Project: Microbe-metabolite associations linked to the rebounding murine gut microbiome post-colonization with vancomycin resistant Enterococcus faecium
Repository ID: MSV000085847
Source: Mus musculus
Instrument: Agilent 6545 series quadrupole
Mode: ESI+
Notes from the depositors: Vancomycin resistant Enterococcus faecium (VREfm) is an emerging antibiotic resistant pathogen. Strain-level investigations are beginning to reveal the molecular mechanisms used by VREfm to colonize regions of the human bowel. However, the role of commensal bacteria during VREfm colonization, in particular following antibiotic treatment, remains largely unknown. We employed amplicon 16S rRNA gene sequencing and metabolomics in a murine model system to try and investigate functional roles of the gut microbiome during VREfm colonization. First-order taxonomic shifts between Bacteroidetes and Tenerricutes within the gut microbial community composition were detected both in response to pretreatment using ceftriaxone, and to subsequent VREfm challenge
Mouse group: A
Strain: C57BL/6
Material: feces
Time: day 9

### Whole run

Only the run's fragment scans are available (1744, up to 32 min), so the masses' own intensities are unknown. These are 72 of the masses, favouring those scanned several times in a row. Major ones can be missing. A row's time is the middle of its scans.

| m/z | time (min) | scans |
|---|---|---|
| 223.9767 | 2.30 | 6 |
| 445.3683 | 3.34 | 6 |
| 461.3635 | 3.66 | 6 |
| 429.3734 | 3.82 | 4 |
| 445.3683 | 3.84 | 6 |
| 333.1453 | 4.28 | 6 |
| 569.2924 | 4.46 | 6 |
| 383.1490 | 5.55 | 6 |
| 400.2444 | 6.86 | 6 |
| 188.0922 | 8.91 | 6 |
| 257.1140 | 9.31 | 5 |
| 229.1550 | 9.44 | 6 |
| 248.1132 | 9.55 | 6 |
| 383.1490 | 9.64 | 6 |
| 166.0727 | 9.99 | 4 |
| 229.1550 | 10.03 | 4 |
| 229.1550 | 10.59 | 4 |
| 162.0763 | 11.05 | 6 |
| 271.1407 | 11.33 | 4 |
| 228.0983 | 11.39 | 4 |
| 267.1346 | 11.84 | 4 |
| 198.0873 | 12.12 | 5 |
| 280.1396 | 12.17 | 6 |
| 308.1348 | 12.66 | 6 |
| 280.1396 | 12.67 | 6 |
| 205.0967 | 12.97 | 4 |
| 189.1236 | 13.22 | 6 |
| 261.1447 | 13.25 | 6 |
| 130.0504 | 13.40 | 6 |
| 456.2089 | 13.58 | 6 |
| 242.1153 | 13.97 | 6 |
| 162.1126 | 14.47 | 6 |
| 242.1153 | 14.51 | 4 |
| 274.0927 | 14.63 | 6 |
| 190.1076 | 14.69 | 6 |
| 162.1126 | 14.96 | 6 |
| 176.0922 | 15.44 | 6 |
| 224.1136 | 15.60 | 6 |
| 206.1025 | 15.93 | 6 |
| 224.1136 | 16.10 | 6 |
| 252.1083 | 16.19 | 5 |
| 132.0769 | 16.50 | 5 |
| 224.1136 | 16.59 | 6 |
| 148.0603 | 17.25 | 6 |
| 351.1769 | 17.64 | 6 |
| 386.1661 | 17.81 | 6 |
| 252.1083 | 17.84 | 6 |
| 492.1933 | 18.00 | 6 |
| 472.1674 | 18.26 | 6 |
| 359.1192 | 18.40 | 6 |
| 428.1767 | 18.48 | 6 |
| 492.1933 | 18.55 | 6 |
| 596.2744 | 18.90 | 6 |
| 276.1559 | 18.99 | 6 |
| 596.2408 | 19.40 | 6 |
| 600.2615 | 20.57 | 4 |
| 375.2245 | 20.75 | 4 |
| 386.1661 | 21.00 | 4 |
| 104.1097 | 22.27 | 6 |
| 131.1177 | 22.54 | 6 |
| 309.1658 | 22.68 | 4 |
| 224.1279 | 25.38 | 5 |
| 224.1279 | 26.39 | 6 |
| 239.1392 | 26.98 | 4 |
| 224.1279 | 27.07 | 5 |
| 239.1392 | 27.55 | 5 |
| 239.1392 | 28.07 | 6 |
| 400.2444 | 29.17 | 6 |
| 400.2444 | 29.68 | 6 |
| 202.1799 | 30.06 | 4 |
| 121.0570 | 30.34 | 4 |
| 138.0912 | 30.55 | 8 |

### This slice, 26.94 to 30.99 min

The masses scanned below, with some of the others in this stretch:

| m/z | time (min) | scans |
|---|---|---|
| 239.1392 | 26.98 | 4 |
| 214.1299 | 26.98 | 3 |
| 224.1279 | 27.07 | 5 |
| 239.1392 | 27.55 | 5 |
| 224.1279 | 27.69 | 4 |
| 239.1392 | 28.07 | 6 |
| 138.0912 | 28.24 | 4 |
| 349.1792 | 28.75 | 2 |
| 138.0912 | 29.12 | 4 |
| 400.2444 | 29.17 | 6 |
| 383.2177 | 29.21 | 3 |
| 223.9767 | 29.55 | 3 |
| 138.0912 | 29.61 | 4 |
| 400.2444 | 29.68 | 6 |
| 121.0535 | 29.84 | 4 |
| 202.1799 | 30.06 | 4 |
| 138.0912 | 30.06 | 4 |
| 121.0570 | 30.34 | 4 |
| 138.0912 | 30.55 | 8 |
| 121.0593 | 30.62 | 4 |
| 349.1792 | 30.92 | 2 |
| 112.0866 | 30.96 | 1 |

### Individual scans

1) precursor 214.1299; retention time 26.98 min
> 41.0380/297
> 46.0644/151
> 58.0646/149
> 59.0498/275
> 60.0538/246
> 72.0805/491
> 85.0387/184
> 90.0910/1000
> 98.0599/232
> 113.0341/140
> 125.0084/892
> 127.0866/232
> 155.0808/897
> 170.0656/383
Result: Likely formula C8H15N5O2 ([M+H]+, ion C8H16N5O2+). A better scan would help confirm this. Estimated probability 0.93.
Possible structures for C8H15N5O2 [M+H]+ (probability):
  0.39 2-[3-[(2S)-3,6-dioxopiperazin-2-yl]propyl]guanidine, NC(N)=NCCCC1NC(=O)CNC1=O
  0.03 CC1(C)C(=O)NC(=O)N1CCN=C(N)N
  0.03 CN1C(=O)CNC(=O)C1CCN=C(N)N (in silico)
  0.55 something else
Peak formulas, by exact mass:
  m/z 155.0808 C7H11N2O2+
  m/z 127.0866 C6H11N2O+
  m/z 113.0341 C4H5N2O2+
  m/z 98.0599 C5H8NO+
  m/z 90.0910 C4H12NO+
  m/z 85.0387 C3H5N2O+
  m/z 72.0805 C4H10N+
  m/z 59.0498 C3H7O+
  m/z 58.0646 C3H8N+
  m/z 46.0644 C2H8N+
  m/z 41.0380 C3H5+

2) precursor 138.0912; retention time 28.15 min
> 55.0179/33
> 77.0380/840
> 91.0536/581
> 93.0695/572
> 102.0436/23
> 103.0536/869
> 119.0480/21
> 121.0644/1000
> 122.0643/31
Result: Level 2: Tyramine | C8H11NO | [M+H]+ | NCCc1ccc(O)cc1.
Peak formulas, by exact mass:
  m/z 121.0644 C8H9O+
  m/z 103.0536 C8H7+
  m/z 93.0695 C7H9+
  m/z 91.0536 C7H7+ benzyl/tropylium
  m/z 77.0380 C6H5+ phenyl

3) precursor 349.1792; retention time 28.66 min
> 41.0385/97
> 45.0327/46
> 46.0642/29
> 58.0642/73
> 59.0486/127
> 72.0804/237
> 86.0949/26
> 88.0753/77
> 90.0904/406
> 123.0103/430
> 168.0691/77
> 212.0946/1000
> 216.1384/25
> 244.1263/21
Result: Small ions: 90.0904 C4H12NO+, 88.0753 C4H10NO+, 72.0804 C4H10N+, 59.0486 C3H7O+, 58.0642 C3H8N+, 41.0385 C3H5+. Candidate ion formulas, none certain: C15H29N2O5S+ 0.43. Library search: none.

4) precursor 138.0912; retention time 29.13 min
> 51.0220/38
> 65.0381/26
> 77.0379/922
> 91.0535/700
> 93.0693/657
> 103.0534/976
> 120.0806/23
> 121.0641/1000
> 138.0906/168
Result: Putatively Tyramine (C8H11NO, [M+H]+): NCCc1ccc(O)cc1.
Peak formulas, by exact mass:
  m/z 138.0906 C8H12NO+ precursor
  m/z 121.0641 C8H9O+
  m/z 103.0534 C8H7+
  m/z 93.0693 C7H9+
  m/z 91.0535 C7H7+ benzyl/tropylium
  m/z 77.0379 C6H5+ phenyl
  m/z 65.0381 C5H5+
  m/z 51.0220 C4H3+

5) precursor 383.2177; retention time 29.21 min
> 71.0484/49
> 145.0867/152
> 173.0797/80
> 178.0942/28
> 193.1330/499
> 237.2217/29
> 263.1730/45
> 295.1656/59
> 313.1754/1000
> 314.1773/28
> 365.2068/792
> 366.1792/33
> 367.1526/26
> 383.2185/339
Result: The ion is C19H31N2O6+. Estimated probability 0.92.
Peak formulas, by exact mass:
  m/z 383.2185 C19H31N2O6+ precursor
  m/z 365.2068 C19H29N2O5+
  m/z 313.1754 C15H25N2O5+
  m/z 295.1656 C15H23N2O4+
  m/z 193.1330 C11H17N2O+
  m/z 173.0797 C8H13O4+
  m/z 71.0484 C4H7O+

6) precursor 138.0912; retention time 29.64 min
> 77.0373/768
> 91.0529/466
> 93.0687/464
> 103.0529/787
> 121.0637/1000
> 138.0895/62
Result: The ion is C8H12NO+. A better scan would help confirm this.

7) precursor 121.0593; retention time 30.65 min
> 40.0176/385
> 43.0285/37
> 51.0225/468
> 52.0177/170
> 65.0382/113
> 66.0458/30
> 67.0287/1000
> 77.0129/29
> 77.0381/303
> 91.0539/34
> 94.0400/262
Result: No formula scored well. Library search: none.

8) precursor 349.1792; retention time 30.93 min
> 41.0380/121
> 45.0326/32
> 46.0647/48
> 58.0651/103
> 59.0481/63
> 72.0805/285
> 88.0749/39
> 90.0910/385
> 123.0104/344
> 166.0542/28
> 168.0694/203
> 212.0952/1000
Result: Small ions: 90.0910 C4H12NO+, 72.0805 C4H10N+, 58.0651 C3H8N+, 41.0380 C3H5+. No formula scored well. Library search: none.

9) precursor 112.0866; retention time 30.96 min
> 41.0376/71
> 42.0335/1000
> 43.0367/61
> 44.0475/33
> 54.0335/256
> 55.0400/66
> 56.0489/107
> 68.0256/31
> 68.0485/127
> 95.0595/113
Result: Likely formula C5H9N3 ([M+H]+, ion C5H10N3+). Estimated probability 0.99.
Peak formulas, by exact mass:
  m/z 95.0595 C5H7N2+
  m/z 68.0485 C4H6N+
  m/z 56.0489 C3H6N+
  m/z 54.0335 C3H4N+
  m/z 42.0335 C2H4N+
  m/z 41.0376 C3H5+

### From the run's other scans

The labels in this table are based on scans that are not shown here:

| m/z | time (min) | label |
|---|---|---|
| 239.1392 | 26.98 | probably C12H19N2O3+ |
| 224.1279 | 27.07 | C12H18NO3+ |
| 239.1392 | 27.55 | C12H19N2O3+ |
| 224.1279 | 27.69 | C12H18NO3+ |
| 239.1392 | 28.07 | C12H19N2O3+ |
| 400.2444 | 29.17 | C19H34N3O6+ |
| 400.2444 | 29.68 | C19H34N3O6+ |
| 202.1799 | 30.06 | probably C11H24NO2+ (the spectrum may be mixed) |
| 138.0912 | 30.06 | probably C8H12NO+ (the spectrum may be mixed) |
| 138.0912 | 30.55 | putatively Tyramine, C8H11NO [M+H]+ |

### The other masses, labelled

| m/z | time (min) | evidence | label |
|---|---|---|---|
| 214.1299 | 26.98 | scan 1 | probably C8H15N5O2 [M+H]+ |
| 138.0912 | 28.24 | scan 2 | putatively Tyramine, C8H11NO [M+H]+ |
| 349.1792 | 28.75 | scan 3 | unknown |
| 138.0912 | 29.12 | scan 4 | putatively Tyramine, C8H11NO [M+H]+ |
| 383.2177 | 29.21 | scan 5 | C19H31N2O6+ |
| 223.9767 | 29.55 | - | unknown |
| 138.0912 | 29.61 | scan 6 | probably C8H12NO+ |
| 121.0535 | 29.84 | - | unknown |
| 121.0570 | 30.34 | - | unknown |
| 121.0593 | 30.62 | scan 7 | unknown |
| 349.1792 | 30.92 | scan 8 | unknown |
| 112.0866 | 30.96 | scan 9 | probably C5H9N3 [M+H]+ |